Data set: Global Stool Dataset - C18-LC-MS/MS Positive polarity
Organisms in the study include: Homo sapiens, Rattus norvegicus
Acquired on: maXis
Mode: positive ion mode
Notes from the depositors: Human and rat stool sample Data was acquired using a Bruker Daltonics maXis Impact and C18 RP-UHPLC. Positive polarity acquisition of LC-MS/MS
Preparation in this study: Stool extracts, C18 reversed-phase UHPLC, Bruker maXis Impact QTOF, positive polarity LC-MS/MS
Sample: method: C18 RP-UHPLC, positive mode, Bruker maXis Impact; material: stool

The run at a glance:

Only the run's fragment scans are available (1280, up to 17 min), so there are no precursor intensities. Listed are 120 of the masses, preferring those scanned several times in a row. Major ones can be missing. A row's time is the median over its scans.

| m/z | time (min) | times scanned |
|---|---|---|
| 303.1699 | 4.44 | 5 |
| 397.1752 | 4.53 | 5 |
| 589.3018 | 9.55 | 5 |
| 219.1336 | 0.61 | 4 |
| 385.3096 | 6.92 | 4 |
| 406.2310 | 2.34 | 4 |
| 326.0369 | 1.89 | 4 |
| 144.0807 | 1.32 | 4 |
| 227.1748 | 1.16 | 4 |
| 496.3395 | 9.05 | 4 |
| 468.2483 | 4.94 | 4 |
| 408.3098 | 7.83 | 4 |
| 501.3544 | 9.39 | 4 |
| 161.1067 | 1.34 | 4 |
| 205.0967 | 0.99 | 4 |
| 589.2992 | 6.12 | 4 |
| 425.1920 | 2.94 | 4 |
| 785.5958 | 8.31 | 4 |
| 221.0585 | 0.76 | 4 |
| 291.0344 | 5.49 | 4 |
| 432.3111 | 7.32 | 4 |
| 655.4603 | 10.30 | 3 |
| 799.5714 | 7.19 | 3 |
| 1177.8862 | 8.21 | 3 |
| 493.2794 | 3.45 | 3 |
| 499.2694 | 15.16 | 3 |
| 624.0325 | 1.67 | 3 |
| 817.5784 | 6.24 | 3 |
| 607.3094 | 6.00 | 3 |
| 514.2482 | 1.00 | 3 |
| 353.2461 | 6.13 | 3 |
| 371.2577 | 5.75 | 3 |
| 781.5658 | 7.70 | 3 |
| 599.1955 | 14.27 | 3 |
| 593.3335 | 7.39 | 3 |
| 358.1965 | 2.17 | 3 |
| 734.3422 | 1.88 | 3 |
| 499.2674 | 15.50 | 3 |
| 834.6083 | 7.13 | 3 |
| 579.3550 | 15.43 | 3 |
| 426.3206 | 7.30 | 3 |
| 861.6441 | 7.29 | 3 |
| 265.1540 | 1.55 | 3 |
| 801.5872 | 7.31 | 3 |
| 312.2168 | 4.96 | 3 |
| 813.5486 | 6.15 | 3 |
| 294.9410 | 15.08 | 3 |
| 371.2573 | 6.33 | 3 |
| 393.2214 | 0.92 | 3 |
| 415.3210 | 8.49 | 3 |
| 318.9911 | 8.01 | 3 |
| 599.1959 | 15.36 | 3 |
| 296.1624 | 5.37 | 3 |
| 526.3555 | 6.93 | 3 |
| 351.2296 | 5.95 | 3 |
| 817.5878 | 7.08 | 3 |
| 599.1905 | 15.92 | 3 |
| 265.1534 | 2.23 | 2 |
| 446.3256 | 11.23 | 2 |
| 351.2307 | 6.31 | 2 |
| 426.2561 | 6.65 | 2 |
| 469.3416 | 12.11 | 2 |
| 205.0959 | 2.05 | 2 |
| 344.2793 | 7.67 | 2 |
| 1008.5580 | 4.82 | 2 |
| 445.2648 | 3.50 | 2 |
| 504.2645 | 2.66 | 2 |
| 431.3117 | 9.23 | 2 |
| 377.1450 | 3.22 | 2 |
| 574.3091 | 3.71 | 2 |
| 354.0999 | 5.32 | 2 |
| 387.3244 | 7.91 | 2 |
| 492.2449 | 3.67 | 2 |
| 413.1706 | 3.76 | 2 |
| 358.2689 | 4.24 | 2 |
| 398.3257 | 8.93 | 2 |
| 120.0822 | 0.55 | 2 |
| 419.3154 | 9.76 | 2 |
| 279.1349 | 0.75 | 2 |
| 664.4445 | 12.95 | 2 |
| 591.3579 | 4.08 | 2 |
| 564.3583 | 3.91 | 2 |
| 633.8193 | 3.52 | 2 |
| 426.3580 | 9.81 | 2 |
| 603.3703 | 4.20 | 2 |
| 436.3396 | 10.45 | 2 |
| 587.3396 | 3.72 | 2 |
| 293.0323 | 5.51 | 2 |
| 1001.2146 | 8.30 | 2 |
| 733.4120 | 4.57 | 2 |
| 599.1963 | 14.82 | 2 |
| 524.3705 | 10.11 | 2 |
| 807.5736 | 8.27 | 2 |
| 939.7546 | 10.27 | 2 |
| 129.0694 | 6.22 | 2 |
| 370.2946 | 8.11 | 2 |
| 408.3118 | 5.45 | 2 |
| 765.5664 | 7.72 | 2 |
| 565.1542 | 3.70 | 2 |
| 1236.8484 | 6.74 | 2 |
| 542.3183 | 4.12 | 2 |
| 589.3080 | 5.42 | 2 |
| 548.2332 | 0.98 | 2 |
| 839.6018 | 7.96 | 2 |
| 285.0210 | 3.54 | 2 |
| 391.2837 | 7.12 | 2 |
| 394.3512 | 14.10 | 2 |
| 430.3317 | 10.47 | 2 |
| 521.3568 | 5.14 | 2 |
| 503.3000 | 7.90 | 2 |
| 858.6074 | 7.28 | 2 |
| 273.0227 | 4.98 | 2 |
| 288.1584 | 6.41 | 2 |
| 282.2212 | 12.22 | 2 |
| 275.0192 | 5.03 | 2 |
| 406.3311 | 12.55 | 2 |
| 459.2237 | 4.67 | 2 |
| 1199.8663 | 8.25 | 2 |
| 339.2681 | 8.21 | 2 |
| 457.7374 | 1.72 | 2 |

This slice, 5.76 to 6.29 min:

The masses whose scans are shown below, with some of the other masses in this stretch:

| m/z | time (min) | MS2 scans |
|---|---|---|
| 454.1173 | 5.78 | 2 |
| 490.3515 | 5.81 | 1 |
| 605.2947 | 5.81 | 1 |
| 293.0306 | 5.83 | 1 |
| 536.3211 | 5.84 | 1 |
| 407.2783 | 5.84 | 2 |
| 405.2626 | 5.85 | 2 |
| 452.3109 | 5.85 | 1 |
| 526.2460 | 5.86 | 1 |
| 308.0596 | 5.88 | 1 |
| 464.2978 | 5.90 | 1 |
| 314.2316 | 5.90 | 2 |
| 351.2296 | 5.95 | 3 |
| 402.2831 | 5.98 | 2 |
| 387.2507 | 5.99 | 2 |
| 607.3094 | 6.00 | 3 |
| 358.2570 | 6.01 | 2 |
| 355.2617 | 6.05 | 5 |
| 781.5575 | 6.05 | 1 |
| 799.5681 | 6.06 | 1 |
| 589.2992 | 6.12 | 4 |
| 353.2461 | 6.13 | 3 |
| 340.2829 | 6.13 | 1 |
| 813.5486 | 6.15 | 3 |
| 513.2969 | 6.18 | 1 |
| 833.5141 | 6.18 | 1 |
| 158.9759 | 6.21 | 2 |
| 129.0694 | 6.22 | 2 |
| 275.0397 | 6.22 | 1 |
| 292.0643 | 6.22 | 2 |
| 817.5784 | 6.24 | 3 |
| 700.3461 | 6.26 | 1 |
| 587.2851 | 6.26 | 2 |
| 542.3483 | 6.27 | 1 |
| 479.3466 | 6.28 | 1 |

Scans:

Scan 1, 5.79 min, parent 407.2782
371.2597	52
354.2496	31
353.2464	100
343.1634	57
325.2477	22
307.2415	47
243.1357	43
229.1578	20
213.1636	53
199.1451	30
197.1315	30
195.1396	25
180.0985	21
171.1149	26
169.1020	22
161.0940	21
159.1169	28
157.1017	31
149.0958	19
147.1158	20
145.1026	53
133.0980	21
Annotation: Losses from the precursor: 3 H2O to 353.2464. The ion is C24H39O5+.

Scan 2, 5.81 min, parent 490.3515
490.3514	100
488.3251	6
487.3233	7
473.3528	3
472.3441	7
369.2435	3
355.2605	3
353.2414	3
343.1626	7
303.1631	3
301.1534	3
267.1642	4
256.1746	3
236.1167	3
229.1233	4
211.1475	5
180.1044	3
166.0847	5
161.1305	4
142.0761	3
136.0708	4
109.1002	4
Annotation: Best ion formula, uncertain: C29H48NO5+. This scan alone may not settle the call.

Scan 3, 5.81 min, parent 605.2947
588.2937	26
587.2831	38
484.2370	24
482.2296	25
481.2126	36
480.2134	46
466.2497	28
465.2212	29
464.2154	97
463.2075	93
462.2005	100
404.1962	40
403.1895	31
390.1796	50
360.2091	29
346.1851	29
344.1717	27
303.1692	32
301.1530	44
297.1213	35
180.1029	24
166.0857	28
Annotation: Losses from the precursor: H2O to 587.2831. Best ion formula, uncertain: C33H41N4O7+. Confidence 0.58.
Chance of each structure for C33H40N4O7 [M+H]+: C=CC1=C(C)C(=O)NC1Cc1[nH]c(CC2=C(C)C3C(=O)C(=O)C(=C4NC(C(=O)O)C(C)C4CCC(=O)O)C3N2)c(CC)c1C 11%; none of these 89%

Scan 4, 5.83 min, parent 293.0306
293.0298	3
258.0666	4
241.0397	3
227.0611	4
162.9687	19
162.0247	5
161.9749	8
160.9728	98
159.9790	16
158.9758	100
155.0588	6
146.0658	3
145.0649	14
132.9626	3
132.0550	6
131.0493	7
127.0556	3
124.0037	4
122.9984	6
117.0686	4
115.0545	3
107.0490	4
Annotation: Probably not a sample metabolite as such: calcium adduct ion, CaC10H14O6Na+. Confidence 0.53.

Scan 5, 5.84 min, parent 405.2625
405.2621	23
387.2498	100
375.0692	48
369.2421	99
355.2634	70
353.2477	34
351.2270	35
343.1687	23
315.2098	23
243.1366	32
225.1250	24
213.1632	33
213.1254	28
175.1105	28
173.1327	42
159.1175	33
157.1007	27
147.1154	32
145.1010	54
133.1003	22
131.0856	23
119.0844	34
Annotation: The ion is C24H37O5+. Confidence 0.97. Likely class: Steroids and steroid derivatives.

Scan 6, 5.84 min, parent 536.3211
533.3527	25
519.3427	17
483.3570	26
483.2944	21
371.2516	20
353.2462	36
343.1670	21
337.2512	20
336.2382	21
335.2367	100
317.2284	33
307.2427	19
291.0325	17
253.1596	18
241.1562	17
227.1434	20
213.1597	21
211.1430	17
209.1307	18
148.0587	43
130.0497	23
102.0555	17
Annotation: The ion is C29H46NO8+.

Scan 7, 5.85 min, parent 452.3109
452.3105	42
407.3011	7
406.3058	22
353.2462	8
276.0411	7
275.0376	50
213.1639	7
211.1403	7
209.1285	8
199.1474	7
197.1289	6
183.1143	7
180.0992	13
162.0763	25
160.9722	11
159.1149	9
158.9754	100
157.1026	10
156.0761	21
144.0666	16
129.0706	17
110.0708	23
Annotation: Losses from the precursor: CH2O2 to 406.3058. The ion is C24H42N3O5+. This scan alone may not settle the call.

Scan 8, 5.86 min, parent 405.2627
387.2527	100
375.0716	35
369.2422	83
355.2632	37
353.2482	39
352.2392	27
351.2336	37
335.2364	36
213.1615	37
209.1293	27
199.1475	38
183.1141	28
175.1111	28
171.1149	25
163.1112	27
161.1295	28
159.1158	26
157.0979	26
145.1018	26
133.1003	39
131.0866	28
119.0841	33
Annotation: Losses from the precursor: H2O to 387.2527, 2 H2O to 369.2422. The ion is C24H37O5+.

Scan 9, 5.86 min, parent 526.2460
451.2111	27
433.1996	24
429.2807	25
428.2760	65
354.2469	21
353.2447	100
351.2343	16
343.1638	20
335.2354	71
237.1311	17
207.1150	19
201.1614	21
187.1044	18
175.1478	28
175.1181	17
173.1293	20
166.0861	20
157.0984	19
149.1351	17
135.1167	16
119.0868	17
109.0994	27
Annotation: Losses from the precursor: C2H5NO2 to 451.2111. Best ion formula, uncertain: C26H40NO8S+. Confidence 0.71.
Chance of each structure: CC(CCC(=O)NCC(=O)O)C1CCC2C3C(=O)C=C4CC(OS(=O)(=O)O)CCC4(C)C3CCC12C as [M+H]+ 16%; Glycocholenate sulfate, CC(C=CC(=O)NCC(=O)O)C1CCC2C3C(O)CC4CC(OS(=O)(=O)O)CCC4(C)C3CC(O)C12C as [M+H-H2O]+ 8%; none of these 76%

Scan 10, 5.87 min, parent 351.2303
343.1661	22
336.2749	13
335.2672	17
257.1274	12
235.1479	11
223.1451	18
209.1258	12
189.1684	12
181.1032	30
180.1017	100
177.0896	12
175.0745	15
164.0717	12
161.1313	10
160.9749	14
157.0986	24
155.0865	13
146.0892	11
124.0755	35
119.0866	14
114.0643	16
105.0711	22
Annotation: Best ion formula, uncertain: C24H31O2+. Possibly formed in the source. Much of the strong signal is not assigned to this ion.

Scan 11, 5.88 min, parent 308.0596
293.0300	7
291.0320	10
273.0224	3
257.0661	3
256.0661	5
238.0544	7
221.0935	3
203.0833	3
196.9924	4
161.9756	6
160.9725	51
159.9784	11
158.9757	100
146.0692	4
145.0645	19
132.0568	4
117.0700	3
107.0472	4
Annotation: Losses from the precursor: NH3 to 291.0320. Best ion formula, uncertain: C16H16Cl2NO+. Confidence 0.83.

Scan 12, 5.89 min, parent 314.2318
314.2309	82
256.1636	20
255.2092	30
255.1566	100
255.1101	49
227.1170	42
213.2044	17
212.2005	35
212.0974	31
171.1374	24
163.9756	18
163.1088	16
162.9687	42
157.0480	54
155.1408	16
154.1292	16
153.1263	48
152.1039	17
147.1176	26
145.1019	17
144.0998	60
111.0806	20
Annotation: Losses from the precursor: C3H9N to 255.1566. Fragments with one fitting formula: 111.0806 C7H11O+. Formula: undetermined. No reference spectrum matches.

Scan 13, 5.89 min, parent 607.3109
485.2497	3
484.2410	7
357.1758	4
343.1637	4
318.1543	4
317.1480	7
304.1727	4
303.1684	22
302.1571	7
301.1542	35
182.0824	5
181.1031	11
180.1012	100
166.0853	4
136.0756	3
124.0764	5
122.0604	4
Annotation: Ion C33H43N4O7+, likely [M+H]+ of C33H42N4O7; structure open. Confidence 0.84. Likely class: Tetrapyrroles and derivatives.

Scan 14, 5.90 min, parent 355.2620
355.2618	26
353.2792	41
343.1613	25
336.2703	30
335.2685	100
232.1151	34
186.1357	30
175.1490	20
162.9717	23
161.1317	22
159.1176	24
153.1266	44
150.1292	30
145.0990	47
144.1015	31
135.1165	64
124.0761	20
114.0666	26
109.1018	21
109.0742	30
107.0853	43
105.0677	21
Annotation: Best ion formula, uncertain: C24H35O2+. Much of the strong signal is not assigned to this ion.

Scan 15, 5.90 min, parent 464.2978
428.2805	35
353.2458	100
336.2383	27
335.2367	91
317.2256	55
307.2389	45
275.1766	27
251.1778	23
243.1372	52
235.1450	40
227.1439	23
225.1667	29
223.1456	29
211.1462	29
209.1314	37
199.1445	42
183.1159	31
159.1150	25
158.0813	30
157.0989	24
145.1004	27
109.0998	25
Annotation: Ion C26H42NO6+, likely [M+H]+ of C26H41NO6; structure open. Confidence 0.92.
Chance of each structure for C26H41NO6 [M+H]+: 7-oxo-glycodeoxycholate, CC(CCC(=O)NCC(=O)O)C1CCC2C3C(=O)CC4CC(O)CCC4(C)C3CC(O)C12C 50%; none of these 50%

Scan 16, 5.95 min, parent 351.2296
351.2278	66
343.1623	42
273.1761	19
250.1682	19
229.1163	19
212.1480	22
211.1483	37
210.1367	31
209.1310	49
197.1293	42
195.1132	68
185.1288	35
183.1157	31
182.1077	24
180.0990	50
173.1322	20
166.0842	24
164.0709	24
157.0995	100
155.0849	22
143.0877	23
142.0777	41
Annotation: Fragments with one fitting formula: 173.1322 C13H17+, 155.0849 C12H11+. Formula: undetermined. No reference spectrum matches.

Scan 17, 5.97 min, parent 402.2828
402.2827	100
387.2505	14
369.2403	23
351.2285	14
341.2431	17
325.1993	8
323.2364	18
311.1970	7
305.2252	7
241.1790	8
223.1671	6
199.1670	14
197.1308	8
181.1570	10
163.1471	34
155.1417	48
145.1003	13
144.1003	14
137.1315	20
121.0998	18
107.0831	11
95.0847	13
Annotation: Best ion formula, uncertain: C21H40NO6+.

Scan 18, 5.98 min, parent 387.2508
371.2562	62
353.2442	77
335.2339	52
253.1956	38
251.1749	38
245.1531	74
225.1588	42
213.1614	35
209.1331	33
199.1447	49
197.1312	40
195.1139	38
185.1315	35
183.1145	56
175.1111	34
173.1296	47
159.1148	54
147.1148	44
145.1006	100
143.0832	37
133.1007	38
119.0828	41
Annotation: Fragments with one fitting formula: 145.1006 C11H13+, 133.1007 C10H13+. Formula candidates: C22H36NaO4+, score 0.12. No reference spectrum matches.

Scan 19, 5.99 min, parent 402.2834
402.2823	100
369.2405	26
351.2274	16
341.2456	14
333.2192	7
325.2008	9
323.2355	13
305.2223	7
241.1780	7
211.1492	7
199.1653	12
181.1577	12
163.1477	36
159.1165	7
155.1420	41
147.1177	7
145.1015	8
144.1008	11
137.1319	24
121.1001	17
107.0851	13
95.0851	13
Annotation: Ion C21H40NO6+, likely [M+H]+ of C21H39NO6; structure open. Confidence 0.73.

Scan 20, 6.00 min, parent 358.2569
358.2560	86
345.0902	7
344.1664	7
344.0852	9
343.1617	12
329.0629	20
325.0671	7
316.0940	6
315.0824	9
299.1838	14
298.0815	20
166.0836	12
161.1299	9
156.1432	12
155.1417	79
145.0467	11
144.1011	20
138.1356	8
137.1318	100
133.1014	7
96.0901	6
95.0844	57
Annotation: Losses from the precursor: C3H9N to 299.1838. Fragments with one fitting formula: 137.1318 C10H17+, 133.1014 C10H13+. Formula candidates: C19H36NO5+, score 0.27. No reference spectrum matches.

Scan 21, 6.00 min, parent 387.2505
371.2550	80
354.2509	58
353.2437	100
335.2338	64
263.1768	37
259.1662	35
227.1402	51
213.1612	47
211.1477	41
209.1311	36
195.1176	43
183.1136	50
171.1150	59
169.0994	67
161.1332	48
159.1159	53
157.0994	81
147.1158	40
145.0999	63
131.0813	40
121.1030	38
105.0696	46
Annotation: Fragments with one fitting formula: 159.1159 C12H15+, 147.1158 C11H15+, 105.0696 C8H9+. Formula candidates: C22H36NaO4+, score 0.16. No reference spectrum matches.

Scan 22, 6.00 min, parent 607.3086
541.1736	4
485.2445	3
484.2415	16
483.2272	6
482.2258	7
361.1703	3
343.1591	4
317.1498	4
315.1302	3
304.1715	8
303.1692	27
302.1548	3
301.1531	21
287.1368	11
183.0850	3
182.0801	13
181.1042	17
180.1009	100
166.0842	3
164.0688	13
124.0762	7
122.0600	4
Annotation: Ion C33H43N4O7+, likely [M+H]+ of C33H42N4O7; structure open. Confidence 0.85. Likely class: Tetrapyrroles and derivatives.

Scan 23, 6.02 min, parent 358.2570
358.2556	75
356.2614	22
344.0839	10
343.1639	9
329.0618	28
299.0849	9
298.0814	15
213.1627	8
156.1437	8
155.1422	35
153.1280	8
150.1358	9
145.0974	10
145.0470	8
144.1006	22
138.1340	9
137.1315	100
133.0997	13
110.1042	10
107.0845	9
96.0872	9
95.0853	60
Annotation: Best ion formula, uncertain: C19H36NO5+. This spectrum alone may not be enough to confirm it. Confidence 0.54.

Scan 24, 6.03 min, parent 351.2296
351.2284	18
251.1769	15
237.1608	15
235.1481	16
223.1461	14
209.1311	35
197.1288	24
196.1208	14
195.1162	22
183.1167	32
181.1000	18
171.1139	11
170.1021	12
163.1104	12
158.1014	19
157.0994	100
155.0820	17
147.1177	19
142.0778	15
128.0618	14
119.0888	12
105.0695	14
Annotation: Fragments with one fitting formula: 105.0695 C8H9+. Formula: undetermined. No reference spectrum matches.

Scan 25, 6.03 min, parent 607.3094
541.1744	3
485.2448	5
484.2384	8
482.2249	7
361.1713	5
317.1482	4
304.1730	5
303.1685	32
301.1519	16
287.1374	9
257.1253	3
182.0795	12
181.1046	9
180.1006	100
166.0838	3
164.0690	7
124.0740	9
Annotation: Ion C33H43N4O7+, likely [M+H]+ of C33H42N4O7; structure open. Confidence 0.75. Likely class: Tetrapyrroles and derivatives.

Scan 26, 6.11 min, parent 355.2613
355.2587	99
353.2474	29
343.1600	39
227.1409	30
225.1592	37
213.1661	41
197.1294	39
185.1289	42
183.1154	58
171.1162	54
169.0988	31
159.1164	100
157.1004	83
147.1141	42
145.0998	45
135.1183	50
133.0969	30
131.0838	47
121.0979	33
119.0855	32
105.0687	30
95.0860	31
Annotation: Fragments with one fitting formula: 171.1162 C13H15+, 159.1164 C12H15+, 157.1004 C12H13+, 119.0855 C9H11+, 95.0860 C7H11+. Formula: undetermined. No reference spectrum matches.

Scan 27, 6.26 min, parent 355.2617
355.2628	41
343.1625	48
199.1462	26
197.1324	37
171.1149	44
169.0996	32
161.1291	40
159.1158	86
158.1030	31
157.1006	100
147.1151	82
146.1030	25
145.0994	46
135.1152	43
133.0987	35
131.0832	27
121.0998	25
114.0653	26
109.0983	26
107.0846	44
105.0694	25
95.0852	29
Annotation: Best ion formula, uncertain: C24H35O2+. This scan alone may not settle the call. Much of the strong signal is not assigned to this ion.

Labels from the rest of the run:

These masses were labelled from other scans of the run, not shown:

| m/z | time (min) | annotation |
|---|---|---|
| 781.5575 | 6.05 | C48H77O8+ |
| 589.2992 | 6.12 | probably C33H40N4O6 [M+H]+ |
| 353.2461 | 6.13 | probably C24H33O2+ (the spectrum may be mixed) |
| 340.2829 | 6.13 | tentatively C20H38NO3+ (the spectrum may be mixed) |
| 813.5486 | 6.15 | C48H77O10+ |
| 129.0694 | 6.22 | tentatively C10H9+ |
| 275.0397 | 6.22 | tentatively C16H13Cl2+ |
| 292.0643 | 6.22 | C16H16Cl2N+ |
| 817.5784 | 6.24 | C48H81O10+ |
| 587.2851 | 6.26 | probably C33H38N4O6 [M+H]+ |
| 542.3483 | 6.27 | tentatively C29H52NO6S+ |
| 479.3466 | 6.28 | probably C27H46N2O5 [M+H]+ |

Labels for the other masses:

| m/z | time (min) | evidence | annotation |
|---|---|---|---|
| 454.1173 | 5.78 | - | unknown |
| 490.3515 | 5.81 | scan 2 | tentatively C29H48NO5+ |
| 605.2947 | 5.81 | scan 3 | tentatively C33H41N4O7+ |
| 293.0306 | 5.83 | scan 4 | probably a calcium adduct ion |
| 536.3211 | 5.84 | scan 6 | probably C29H46NO8+ |
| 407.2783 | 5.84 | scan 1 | probably C24H39O5+ |
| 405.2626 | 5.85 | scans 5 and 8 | C24H37O5+ |
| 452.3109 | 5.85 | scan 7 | probably C24H42N3O5+ |
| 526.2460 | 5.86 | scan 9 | tentatively C26H40NO8S+ |
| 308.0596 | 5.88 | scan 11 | tentatively C16H16Cl2NO+ |
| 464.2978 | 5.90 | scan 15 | probably C26H41NO6 [M+H]+ |
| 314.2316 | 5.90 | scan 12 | unknown |
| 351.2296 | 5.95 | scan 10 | tentatively C24H31O2+ (the spectrum may be mixed) |
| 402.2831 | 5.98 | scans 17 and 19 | probably C21H39NO6 [M+H]+ |
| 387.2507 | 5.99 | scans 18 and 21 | unknown |
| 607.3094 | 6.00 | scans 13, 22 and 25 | probably C33H42N4O7 [M+H]+ |
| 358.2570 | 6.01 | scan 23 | tentatively C19H36NO5+ |
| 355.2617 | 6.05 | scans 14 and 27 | tentatively C24H35O2+ (the spectrum may be mixed) |
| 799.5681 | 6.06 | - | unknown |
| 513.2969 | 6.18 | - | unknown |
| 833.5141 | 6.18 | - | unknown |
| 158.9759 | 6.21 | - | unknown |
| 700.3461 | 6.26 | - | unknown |